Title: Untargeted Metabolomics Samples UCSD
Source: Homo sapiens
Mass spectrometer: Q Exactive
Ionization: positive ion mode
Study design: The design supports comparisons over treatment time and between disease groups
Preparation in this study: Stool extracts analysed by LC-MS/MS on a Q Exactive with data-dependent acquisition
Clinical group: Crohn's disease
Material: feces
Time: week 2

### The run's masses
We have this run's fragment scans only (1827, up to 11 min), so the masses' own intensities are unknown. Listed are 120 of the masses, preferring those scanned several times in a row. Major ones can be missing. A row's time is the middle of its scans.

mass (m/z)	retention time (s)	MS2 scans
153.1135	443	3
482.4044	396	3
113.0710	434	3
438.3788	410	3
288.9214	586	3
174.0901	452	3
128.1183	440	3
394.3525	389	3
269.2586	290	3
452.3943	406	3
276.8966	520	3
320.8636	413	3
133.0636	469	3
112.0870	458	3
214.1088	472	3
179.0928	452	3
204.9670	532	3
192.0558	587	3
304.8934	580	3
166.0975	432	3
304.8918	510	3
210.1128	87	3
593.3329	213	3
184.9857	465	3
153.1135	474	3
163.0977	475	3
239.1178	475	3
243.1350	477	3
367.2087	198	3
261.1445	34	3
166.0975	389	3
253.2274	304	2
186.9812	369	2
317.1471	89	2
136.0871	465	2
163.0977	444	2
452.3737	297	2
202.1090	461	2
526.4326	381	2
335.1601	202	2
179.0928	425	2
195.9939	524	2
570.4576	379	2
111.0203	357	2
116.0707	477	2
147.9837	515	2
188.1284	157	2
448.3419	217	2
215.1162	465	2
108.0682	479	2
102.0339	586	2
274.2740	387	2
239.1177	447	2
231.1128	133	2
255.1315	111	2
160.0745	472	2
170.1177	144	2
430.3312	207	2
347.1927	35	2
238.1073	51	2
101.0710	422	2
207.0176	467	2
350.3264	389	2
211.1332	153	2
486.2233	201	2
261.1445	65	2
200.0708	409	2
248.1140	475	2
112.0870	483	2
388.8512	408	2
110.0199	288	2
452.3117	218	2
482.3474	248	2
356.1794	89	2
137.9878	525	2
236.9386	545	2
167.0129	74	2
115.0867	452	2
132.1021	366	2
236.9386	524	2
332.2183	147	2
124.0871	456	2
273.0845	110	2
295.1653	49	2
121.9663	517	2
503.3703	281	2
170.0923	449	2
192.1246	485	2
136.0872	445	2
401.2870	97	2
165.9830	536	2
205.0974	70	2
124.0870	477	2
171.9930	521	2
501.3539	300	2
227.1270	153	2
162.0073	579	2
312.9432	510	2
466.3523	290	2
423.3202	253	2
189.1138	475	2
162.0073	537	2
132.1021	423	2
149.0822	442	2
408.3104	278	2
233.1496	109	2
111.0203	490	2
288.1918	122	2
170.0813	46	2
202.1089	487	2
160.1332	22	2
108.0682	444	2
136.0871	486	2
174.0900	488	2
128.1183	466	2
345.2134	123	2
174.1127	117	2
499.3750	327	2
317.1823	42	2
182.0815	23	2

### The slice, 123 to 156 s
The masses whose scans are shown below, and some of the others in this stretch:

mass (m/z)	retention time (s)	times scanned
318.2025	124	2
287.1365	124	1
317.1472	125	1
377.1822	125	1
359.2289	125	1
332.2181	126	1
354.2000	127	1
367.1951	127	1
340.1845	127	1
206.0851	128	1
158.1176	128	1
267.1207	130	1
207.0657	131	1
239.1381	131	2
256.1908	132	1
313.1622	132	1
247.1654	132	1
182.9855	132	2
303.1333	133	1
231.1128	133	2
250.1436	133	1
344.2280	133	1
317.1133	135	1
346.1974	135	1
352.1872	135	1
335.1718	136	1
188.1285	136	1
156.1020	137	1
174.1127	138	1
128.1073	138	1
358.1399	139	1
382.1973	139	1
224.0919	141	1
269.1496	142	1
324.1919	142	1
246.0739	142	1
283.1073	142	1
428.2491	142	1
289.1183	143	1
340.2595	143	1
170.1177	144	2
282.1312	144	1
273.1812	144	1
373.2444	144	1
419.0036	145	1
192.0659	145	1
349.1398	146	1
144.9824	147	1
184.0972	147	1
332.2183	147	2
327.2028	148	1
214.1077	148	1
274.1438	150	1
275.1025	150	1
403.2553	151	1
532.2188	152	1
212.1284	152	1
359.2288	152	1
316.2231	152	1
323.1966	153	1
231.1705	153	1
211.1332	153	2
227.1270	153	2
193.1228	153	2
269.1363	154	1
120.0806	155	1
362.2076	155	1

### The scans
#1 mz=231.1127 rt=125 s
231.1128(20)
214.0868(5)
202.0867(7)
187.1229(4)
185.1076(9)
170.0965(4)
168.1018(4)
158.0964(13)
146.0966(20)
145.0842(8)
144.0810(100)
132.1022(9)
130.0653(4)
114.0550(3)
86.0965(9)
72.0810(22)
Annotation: C13H15N2O2+; most likely C13H14N2O2 as [M+H]+. No structure assigned. (p = 0.97).
Candidates for C13H14N2O2 [M+H]+, with the chance of each: 8% CC1(C(=O)O)NCCc2c1[nH]c1ccccc21; 5% CN1Cc2[nH]c3ccccc3c2CC1C(=O)O; 5% Tetrahydroharman-3-carboxylic acid, CC1NC(C(=O)O)Cc2c1[nH]c1ccccc21; 82% something else
Peak assignments: 72.0810 C4H10N+; 144.0810 C10H10N+ (C3H5NO2 lost); 146.0966 C10H12N+ (C3H3NO2 lost); 158.0964 C11H12N+ (C2H3NO2 lost); 185.1076 C12H13N2+ (CH2O2 lost); 202.0867 C12H12NO2+ (CH3N lost); 214.0868 C13H12NO2+ (NH3 lost); 231.1128 precursor

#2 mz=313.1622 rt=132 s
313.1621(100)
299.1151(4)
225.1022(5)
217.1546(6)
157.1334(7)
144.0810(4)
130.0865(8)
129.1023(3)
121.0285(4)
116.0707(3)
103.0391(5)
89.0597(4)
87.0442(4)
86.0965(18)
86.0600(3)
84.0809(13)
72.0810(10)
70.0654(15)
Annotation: Low-mass fragments fit 157.1334 C8H17N2O+, 144.0810 C10H10N+, 130.0865 C6H12NO2+, 129.1023 C6H13N2O+, 116.0707 C5H10NO2+, 103.0391 C4H7O3+, 89.0597 C4H9O2+, 87.0442 C4H7O2+, 86.0965 C5H12N+, 86.0600 C4H8NO+, 84.0809 C5H10N+, 72.0810 C4H10N+, 70.0654 C4H8N+. Candidate ion formulas, none certain: C12H21N6O4+, score 0.21. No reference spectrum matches.

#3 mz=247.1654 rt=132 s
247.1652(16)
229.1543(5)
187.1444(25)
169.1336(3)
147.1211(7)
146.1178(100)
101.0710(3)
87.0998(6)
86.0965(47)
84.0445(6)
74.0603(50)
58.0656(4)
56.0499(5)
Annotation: Level 3: related to the [M+H]+ ion of Thr-Ile, CCC(C)C(NC(=O)C(N)C(C)O)C(=O)O, with +CH2 (+14.0157 Da). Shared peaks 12, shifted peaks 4. Formula C11H22N2O4, [M+H]+. Suggests one more CH2 (methylated form or homolog). The formula is firmer than the structure.
Peak assignments: 56.0499 C3H6N+; 58.0656 C3H8N+; 74.0603 C3H8NO+; 84.0445 C4H6NO+; 86.0965 C5H12N+; 101.0710 C4H9N2O+; 146.1178 C7H16NO2+; 169.1336 C9H17N2O+ (C2H6O3 lost); 187.1444 C9H19N2O2+ (C2H4O2 lost); 229.1543 C11H21N2O3+ (H2O lost); 247.1652 precursor

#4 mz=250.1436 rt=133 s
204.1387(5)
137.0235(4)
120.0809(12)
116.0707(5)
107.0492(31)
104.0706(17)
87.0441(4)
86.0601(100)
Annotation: Composition C14H20NO3+; not identified further. (p = 0.99).
Peak assignments: 86.0601 C4H8NO+; 87.0441 C4H7O2+; 104.0706 C4H10NO2+; 107.0492 C7H7O+; 116.0707 C5H10NO2+; 120.0809 C8H10N+; 204.1387 C13H18NO+ (CH2O2 lost)

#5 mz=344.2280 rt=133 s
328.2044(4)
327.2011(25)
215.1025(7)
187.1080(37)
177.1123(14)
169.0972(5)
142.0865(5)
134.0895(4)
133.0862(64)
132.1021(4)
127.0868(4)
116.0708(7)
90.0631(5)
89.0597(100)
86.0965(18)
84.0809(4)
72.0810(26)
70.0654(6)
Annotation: Composition C14H34NO8+; not identified further. (p = 1.00).
Peak assignments: 89.0597 C4H9O2+; 133.0862 C6H13O3+; 177.1123 C8H17O4+; 327.2011 C14H31O8+ (NH3 lost)

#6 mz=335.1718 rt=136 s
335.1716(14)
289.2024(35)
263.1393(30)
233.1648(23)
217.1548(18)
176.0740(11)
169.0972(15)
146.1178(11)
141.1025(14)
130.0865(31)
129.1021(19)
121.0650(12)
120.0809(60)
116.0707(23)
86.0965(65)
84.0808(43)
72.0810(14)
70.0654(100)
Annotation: Low-mass fragments fit 169.0972 C8H13N2O2+, 146.1178 C7H16NO2+, 141.1025 C7H13N2O+, 130.0865 C6H12NO2+, 129.1021 C6H13N2O+, 121.0650 C8H9O+, 120.0809 C8H10N+, 116.0707 C5H10NO2+, 86.0965 C5H12N+, 84.0808 C5H10N+, 72.0810 C4H10N+, 70.0654 C4H8N+. Candidate ion formulas, none certain: C16H23N4O4+, score 0.22. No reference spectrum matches.

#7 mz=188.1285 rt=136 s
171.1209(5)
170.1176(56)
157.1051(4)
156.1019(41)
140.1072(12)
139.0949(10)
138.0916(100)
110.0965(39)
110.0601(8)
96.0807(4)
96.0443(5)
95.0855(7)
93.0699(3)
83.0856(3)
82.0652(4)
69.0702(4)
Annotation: C9H18NO3+; most likely C9H17NO3 as [M+H]+. No structure assigned. (p = 0.99).
Peak assignments: 69.0702 C5H9+; 95.0855 C7H11+ (C2H7NO3 lost); 96.0443 C5H6NO+; 96.0807 C6H10N+ (C3H8O3 lost); 110.0601 C6H8NO+; 110.0965 C7H12N+ (C2H6O3 lost); 138.0916 C8H12NO+; 140.1072 C8H14NO+ (CH4O2 lost); 156.1019 C8H14NO2+ (CH4O lost); 170.1176 C9H16NO2+ (H2O lost)

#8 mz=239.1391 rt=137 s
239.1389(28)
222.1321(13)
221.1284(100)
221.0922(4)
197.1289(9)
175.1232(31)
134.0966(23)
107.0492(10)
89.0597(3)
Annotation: Composition C12H19N2O3+; not identified further. (p = 0.99).
Peak assignments: 107.0492 C7H7O+; 134.0966 C9H12N+; 175.1232 C11H15N2+ (CH2O2 + H2O lost); 197.1289 C10H17N2O2+ (C2H2O lost); 221.1284 C12H17N2O2+ (H2O lost); 239.1389 precursor

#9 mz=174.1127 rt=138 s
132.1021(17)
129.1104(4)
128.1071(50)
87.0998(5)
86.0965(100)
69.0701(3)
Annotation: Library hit: N-acetyl-l-leucine; C8H15NO3; [M+H]+; CC(=O)NC(CC(C)C)C(=O)O. Alternative with the same formula: N-Acetyl-D-allo-isoleucine (CCC(C)C(NC(C)=O)C(=O)O).
Peak assignments: 86.0965 C5H12N+ (C3H4O3 lost); 128.1071 C7H14NO+ (CH2O2 lost); 132.1021 C6H14NO2+ (C2H2O lost)

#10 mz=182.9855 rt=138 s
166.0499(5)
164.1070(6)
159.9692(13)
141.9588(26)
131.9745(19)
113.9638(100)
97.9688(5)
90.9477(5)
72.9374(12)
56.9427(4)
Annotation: Reads as inorganic or metal-containing ion. (p = 0.80)

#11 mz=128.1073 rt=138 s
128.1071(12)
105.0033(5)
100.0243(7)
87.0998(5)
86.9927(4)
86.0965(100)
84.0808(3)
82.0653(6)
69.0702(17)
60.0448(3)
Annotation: Composition C7H14NO+; not identified further. (p = 0.99).
Candidates for C7H13NO [M+H]+, with the chance of each: 15% N-pent-4-enylacetamide, C=CCCCNC(C)=O; 3% N-[(E)-pent-2-en-2-yl]acetamide, CCC=C(C)NC(C)=O; 82% something else
Peak assignments: 69.0702 C5H9+ (C2H5NO lost); 82.0653 C5H8N+ (C2H6O lost); 86.0965 C5H12N+ (C2H2O lost); 128.1071 precursor

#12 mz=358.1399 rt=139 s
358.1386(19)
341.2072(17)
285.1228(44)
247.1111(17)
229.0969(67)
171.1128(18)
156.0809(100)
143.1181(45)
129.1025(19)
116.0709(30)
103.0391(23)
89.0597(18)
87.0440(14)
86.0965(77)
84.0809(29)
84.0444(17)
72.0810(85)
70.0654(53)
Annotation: Neutral losses: C5H7NO3 to 229.0969. Candidate ion formulas, none certain: C18H20N3O5+, score 0.78. The first would be C18H19N3O5 as [M+H]+. If C18H20N3O5+: assigned ions: 285.1228 C16H17N2O3+, 229.0969 C13H13N2O2+, 171.1128 C8H15N2O2+, 156.0809 C11H10N+, 129.1025 C6H13N2O+, 116.0709 C5H10NO2+, 103.0391 C4H7O3+, 87.0440 C4H7O2+, 86.0965 C5H12N+, 84.0809 C5H10N+, 84.0444 C4H6NO+, 72.0810 C4H10N+, 70.0654 C4H8N+. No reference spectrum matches.

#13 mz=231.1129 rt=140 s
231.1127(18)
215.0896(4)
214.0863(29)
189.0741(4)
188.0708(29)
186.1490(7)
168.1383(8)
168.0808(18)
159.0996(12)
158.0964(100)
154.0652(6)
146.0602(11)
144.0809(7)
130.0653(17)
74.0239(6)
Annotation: [M+H]+, C13H14N2O2, CC1NC(C(=O)O)Cc2c1[nH]c1ccccc21, Tetrahydroharman-3-carboxylic acid [level 2].
Peak assignments: 74.0239 C2H4NO2+; 130.0653 C9H8N+ indolylmethyl (quinolinium); 144.0809 C10H10N+ (C3H5NO2 lost); 146.0602 C9H8NO+ (C4H7NO lost); 154.0652 C11H8N+ (C2H7NO2 lost); 158.0964 C11H12N+ (C2H3NO2 lost); 168.0808 C12H10N+ (CH5NO2 lost); 188.0708 C11H10NO2+ (C2H5N lost); 214.0863 C13H12NO2+ (NH3 lost); 231.1127 precursor

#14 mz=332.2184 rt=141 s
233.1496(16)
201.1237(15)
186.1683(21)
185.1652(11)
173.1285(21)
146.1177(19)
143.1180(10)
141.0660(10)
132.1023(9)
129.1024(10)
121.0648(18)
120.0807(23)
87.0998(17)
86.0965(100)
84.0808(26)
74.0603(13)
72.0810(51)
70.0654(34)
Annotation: C15H30N3O5+; most likely C15H29N3O5 as [M+H]+. No structure assigned. (p = 0.99).
Candidates for C15H29N3O5 [M+H]+, with the chance of each: 6% Thr-Val-Leu, CC(C)CC(NC(=O)C(NC(=O)C(N)C(C)O)C(C)C)C(=O)O; 5% Leu-Thr-Val, CC(C)CC(N)C(=O)NC(C(=O)NC(C(=O)O)C(C)C)C(C)O; 4% Leu-Val-Thr, CC(C)CC(N)C(=O)NC(C(=O)NC(C(=O)O)C(C)O)C(C)C; 3% Val-Ile-Thr, CCC(C)C(NC(=O)C(N)C(C)C)C(=O)NC(C(=O)O)C(C)O; 82% something else
Peak assignments: 70.0654 C4H8N+; 72.0810 C4H10N+; 74.0603 C3H8NO+; 84.0808 C5H10N+; 86.0965 C5H12N+; 120.0807 C8H10N+; 121.0648 C8H9O+; 129.1024 C6H13N2O+; 132.1023 C6H14NO2+; 141.0660 C6H9N2O2+; 143.1180 C7H15N2O+; 146.1177 C7H16NO2+; 173.1285 C8H17N2O2+; 185.1652 C10H21N2O+; 201.1237 C9H17N2O3+; 233.1496 C10H21N2O4+ (C5H9NO lost)

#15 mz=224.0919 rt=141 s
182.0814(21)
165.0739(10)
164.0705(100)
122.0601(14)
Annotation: Composition C11H14NO4+; not identified further. (p = 1.00). Likely class: Phenylpropanoic acids.
Peak assignments: 122.0601 C7H8NO+; 164.0705 C9H10NO2+ (C2H4O2 lost); 182.0814 C9H12NO3+ (C2H2O lost)

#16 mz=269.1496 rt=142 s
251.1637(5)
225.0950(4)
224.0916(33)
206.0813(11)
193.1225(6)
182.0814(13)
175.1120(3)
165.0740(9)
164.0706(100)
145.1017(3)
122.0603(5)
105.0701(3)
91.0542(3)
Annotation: C13H21N2O4+; most likely C13H17NO4 as [M+NH4]+. No structure assigned. (p = 0.85).
Peak assignments: 122.0603 C7H8NO+; 164.0706 C9H10NO2+; 182.0814 C9H12NO3+ (C4H9NO lost); 193.1225 C12H17O2+ (CH4N2O2 lost); 206.0813 C11H12NO3+; 224.0916 C11H14NO4+ (C2H7N lost)

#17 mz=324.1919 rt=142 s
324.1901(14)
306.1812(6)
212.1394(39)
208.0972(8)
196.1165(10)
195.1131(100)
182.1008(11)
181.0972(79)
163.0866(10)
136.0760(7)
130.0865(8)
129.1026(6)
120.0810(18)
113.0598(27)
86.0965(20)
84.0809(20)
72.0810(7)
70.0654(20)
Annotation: C16H26N3O4+; most likely C16H25N3O4 as [M+H]+. No structure assigned. (p = 0.84).
Candidates for C16H25N3O4 [M+H]+, with the chance of each: 20% CC(=CC(=O)NCCCC1NC(=O)C2CCCN2C1=O)CCO (in silico); 80% something else
Peak assignments: 70.0654 C4H8N+; 72.0810 C4H10N+; 84.0809 C5H10N+; 86.0965 C5H12N+; 113.0598 C6H9O2+; 120.0810 C8H10N+; 129.1026 C6H13N2O+; 130.0865 C6H12NO2+; 136.0760 C8H10NO+; 163.0866 C9H11N2O+; 181.0972 C9H13N2O2+; 195.1131 C10H15N2O2+; 208.0972 C11H14NO3+; 212.1394 C10H18N3O2+; 306.1812 C16H24N3O3+ (H2O lost); 324.1901 precursor

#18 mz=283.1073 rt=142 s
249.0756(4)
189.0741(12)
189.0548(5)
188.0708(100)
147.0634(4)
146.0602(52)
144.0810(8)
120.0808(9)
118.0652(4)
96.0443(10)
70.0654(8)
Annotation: Low-mass fragments fit 144.0810 C10H10N+, 120.0808 C8H10N+, 96.0443 C5H6NO+, 70.0654 C4H8N+. Candidate ion formulas, none certain: C16H15N2O3+, score 0.47. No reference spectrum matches.

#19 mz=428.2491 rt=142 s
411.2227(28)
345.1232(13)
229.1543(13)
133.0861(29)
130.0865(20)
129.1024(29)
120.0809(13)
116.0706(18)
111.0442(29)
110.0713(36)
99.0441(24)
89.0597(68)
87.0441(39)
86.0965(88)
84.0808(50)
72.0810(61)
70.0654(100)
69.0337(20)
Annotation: Composition C18H38NO10+; not identified further. (p = 0.94).
Peak assignments: 69.0337 C4H5O+; 87.0441 C4H7O2+; 89.0597 C4H9O2+; 99.0441 C5H7O2+; 111.0442 C6H7O2+; 133.0861 C6H13O3+; 411.2227 C18H35O10+ (NH3 lost)

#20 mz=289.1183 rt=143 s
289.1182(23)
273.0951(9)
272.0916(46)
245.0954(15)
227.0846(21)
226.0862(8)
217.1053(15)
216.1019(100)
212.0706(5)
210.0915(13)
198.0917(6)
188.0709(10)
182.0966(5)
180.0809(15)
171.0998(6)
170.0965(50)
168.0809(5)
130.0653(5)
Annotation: Tentatively O=C(O)CCC1NC(C(=O)O)Cc2c1[nH]c1ccccc21 (C15H16N2O4, [M+H]+). (p = 0.57).
Candidates for C15H16N2O4 [M+H]+, with the chance of each: 57% O=C(O)CCC1NC(C(=O)O)Cc2c1[nH]c1ccccc21; 4% O=C(O)CCC1(C(=O)O)NCCc2c1[nH]c1ccccc21; 39% something else
Peak assignments: 130.0653 C9H8N+; 168.0809 C12H10N+; 170.0965 C12H12N+; 180.0809 C13H10N+; 182.0966 C13H12N+; 188.0709 C11H10NO2+; 198.0917 C13H12NO+ (C2H5NO3 lost); 210.0915 C14H12NO+ (CH5NO3 lost); 212.0706 C13H10NO2+ (C2H7NO2 lost); 216.1019 C13H14NO2+ (C2H3NO2 lost); 226.0862 C14H12NO2+ (CH5NO2 lost); 272.0916 C15H14NO4+ (NH3 lost); 289.1182 precursor

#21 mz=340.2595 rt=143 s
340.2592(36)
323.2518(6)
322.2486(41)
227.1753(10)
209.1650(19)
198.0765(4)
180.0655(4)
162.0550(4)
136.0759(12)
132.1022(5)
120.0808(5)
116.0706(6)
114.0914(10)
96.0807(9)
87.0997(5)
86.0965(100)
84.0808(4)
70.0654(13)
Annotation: Tentative composition C18H34N3O3+. (p = 0.87).
Candidates for C18H33N3O3 [M+H]+, with the chance of each: 38% O=C1CCCCCNC(=O)CCCCCNC(=O)CCCCCN1; 62% something else
Peak assignments: 70.0654 C4H8N+; 84.0808 C5H10N+; 86.0965 C5H12N+; 96.0807 C6H10N+; 114.0914 C6H12NO+; 116.0706 C5H10NO2+; 120.0808 C8H10N+; 132.1022 C6H14NO2+; 136.0759 C8H10NO+; 180.0655 C9H10NO3+; 209.1650 C12H21N2O+; 227.1753 C12H23N2O2+; 322.2486 C18H32N3O2+ (H2O lost); 340.2592 precursor

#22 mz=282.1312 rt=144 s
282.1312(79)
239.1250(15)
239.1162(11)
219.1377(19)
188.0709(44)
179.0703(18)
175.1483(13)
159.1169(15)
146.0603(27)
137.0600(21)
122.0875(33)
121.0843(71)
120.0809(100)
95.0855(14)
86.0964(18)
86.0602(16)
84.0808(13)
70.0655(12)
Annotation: Tentative composition C12H21NNaO5+. This ion alone may not settle the call. (p = 0.76).
Peak assignments: 70.0655 C4H8N+; 84.0808 C5H10N+; 86.0602 C4H8NO+; 86.0964 C5H12N+; 95.0855 C7H11+; 120.0809 C8H10N+; 137.0600 C8H9O2+; 146.0603 C9H8NO+; 179.0703 C10H11O3+; 239.1250 C11H20NaO4+ (HNCO lost); 282.1312 precursor

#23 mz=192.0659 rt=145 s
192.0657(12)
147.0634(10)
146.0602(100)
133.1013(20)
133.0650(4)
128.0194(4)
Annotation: C10H10NO3+; most likely C10H9NO3 as [M+H]+. No structure assigned. (p = 0.99).
Candidates for C10H9NO3 [M+H]+, with the chance of each: 43% 5-hydroxyindole-3-acetic acid, O=C(O)Cc1c[nH]c2ccc(O)cc12; 12% (2-oxo-2,3-dihydro-1H-indol-3-yl)acetic acid, O=C(O)CC1C(O)=Nc2ccccc21; 45% something else
Peak assignments: 133.0650 C9H9O+ (CHNO2 lost); 146.0602 C9H8NO+ (CH2O2 lost); 192.0657 precursor

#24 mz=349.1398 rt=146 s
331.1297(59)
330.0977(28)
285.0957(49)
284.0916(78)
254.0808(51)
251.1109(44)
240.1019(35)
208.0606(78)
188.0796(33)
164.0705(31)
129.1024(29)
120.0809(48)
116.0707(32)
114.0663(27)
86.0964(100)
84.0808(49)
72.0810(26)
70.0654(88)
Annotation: Neutral losses: H2O to 331.1297. Candidate ion formulas, none certain: C17H21N2O6+, score 0.61. The first would be C17H20N2O6 as [M+H]+. If C17H21N2O6+: assigned product ions: 331.1297 C17H19N2O5+, 284.0916 C16H14NO4+, 254.0808 C15H12NO3+, 240.1019 C15H14NO2+, 208.0606 C10H10NO4+, 164.0705 C9H10NO2+, 129.1024 C6H13N2O+, 120.0809 C8H10N+, 116.0707 C5H10NO2+, 86.0964 C5H12N+, 84.0808 C5H10N+, 72.0810 C4H10N+, 70.0654 C4H8N+. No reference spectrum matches.

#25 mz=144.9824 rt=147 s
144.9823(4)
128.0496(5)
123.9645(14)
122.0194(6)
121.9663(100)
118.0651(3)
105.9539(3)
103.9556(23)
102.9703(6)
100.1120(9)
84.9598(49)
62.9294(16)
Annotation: Reads as inorganic or metal-containing ion. (p = 0.80)

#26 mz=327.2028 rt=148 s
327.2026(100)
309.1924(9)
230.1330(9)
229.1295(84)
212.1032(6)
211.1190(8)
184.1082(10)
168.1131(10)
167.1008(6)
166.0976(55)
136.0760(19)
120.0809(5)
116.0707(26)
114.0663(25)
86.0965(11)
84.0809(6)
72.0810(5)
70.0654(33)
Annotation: C15H27N4O4+; most likely C15H26N4O4 as [M+H]+. No structure assigned. (p = 0.88).
Peak assignments: 70.0654 C4H8N+; 72.0810 C4H10N+; 84.0809 C5H10N+; 86.0965 C5H12N+; 114.0663 C4H8N3O+; 116.0707 C5H10NO2+; 120.0809 C8H10N+; 136.0760 C8H10NO+; 166.0976 C8H12N3O+; 168.1131 C8H14N3O+; 184.1082 C8H14N3O2+; 211.1190 C9H15N4O2+; 212.1032 C9H14N3O3+; 229.1295 C9H17N4O3+ (C6H10O lost); 309.1924 C15H25N4O3+ (H2O lost); 327.2026 precursor

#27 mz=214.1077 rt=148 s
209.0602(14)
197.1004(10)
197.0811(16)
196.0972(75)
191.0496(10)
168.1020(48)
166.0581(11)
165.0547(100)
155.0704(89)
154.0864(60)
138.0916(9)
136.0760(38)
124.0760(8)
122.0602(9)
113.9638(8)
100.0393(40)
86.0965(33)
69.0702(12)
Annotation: Composition C10H16NO4+; not identified further. (p = 1.00).
Peak assignments: 69.0702 C5H9+; 86.0965 C5H12N+; 100.0393 C4H6NO2+; 122.0602 C7H8NO+ (C3H8O3 lost); 124.0760 C7H10NO+ (C3H6O3 lost); 136.0760 C8H10NO+ (C2H6O3 lost); 138.0916 C8H12NO+ (C2H4O3 lost); 154.0864 C8H12NO2+ (C2H4O2 lost); 155.0704 C8H11O3+ (C2H5NO lost); 165.0547 C9H9O3+; 168.1020 C9H14NO2+ (CH2O2 lost); 196.0972 C10H14NO3+ (H2O lost); 197.0811 C10H13O4+ (NH3 lost)

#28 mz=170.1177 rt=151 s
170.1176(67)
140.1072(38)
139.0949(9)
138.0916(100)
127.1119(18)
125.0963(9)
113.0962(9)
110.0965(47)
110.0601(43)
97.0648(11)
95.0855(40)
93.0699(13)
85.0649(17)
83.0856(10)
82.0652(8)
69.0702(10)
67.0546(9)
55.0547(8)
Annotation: Composition C9H16NO2+; not identified further. (p = 1.00).
Peak assignments: 55.0547 C4H7+; 67.0546 C5H7+; 69.0702 C5H9+; 82.0652 C5H8N+ (C4H8O2 lost); 83.0856 C6H11+ (C3H5NO2 lost); 85.0649 C5H9O+ (C4H7NO lost); 93.0699 C7H9+ (C2H7NO2 lost); 95.0855 C7H11+ (C2H5NO2 lost); 97.0648 C6H9O+ (C3H7NO lost); 110.0601 C6H8NO+ (C3H8O lost); 110.0965 C7H12N+ (C2H4O2 lost); 113.0962 C7H13O+ (C2H3NO lost); 125.0963 C8H13O+ (CH3NO lost); 127.1119 C8H15O+ (HNCO lost); 138.0916 C8H12NO+ (CH4O lost); 140.1072 C8H14NO+ (CH2O lost); 170.1176 precursor

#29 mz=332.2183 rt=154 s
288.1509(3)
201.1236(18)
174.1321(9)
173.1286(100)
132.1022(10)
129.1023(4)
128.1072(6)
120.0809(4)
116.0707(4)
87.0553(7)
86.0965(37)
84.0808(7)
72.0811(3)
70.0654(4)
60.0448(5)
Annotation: C15H30N3O5+; most likely C15H29N3O5 as [M+H]+. No structure assigned. (p = 0.97).
Candidates for C15H29N3O5 [M+H]+, with the chance of each: 16% Ser-Ile-Ile, CCC(C)C(NC(=O)C(NC(=O)C(N)CO)C(C)CC)C(=O)O; 10% Ser-Ile-Leu, CCC(C)C(NC(=O)C(N)CO)C(=O)NC(CC(C)C)C(=O)O; 4% Ser-Leu-Leu, CC(C)CC(NC(=O)C(CC(C)C)NC(=O)C(N)CO)C(=O)O; 4% Ser-Leu-Ile, CCC(C)C(NC(=O)C(CC(C)C)NC(=O)C(N)CO)C(=O)O; 66% something else
Peak assignments: 60.0448 C2H6NO+; 84.0808 C5H10N+; 86.0965 C5H12N+; 87.0553 C3H7N2O+; 128.1072 C7H14NO+; 132.1022 C6H14NO2+; 173.1286 C8H17N2O2+; 201.1236 C9H17N2O3+

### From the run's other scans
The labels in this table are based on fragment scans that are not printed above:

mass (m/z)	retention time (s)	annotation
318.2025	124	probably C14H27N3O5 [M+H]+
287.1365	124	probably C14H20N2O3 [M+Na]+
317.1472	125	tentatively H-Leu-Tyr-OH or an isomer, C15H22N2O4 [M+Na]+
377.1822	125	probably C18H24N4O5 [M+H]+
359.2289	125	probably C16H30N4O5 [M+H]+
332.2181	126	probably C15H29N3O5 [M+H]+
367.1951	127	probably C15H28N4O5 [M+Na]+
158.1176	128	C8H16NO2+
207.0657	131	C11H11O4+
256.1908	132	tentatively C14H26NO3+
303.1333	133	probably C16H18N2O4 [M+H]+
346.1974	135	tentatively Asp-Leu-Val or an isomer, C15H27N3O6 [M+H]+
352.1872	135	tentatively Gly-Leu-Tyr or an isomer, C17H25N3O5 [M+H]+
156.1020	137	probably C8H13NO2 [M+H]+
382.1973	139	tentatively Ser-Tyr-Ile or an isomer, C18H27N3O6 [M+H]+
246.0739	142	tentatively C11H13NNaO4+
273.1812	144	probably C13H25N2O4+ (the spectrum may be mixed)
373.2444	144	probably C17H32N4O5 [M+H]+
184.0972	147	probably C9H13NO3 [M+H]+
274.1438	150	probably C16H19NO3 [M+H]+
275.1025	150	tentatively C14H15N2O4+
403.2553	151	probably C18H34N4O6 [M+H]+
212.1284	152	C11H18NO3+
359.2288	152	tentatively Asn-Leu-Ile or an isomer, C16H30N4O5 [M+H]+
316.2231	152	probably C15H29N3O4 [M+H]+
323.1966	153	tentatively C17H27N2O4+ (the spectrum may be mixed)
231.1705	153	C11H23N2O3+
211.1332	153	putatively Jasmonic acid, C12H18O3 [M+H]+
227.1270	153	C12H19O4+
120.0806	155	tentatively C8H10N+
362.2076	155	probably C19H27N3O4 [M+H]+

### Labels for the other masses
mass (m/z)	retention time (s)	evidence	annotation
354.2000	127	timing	probably [M+Na]+ of the molecule that gives 332.2181 (C15H29N3O5)
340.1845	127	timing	probably [M+Na]+ of the molecule that gives 318.2025 (C14H27N3O5)
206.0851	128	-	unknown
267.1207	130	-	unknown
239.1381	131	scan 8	C12H19N2O3+
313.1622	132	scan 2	unknown
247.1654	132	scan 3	probably C11H22N2O4 [M+H]+
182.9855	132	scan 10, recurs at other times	probably an inorganic or metal-containing ion (perhaps background, or a peak's tail)
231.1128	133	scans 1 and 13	putatively Tetrahydroharman-3-carboxylic acid, C13H14N2O2 [M+H]+
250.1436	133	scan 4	C14H20NO3+
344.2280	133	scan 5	C14H34NO8+
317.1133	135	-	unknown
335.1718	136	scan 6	unknown
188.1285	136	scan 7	probably C9H17NO3 [M+H]+
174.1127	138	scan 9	putatively N-acetyl-l-leucine or an isomer, C8H15NO3 [M+H]+
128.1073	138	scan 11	C7H14NO+
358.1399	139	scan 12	unknown
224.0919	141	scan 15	C11H14NO4+
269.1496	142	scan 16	probably C13H17NO4 [M+NH4]+
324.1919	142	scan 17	probably C16H25N3O4 [M+H]+
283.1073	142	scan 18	unknown
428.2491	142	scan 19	C18H38NO10+, in a PEG-type series, so probably a contaminant
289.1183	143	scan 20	tentatively O=C(O)CCC1NC(C(=O)O)Cc2c1[nH]c1ccccc21, C15H16N2O4 [M+H]+
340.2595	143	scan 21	tentatively C18H34N3O3+
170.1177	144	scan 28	C9H16NO2+
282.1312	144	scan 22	tentatively C12H21NNaO5+
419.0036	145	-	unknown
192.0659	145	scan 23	probably C10H9NO3 [M+H]+
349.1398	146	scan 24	unknown
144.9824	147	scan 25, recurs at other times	probably an inorganic or metal-containing ion (perhaps background, or a peak's tail)
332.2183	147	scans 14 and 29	probably C15H29N3O5 [M+H]+
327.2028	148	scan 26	probably C15H26N4O4 [M+H]+
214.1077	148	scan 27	C10H16NO4+
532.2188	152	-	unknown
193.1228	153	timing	probably [M+H-H2O]+ of the molecule that gives 211.1332 (putatively Jasmonic acid)
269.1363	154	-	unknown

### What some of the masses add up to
- At 124 s, 2 masses probably come from one molecule, C14H27N3O5: 318.2025 [M+H]+ and 340.1845 [M+Na]+.
- At 126 s, 2 masses probably come from one molecule, C15H29N3O5: 332.2181 [M+H]+ and 354.2000 [M+Na]+.
- At 153 s, 2 masses probably come from one molecule, putatively Jasmonic acid (C12H18O3): 211.1332 [M+H]+ and 193.1228 [M+H-H2O]+.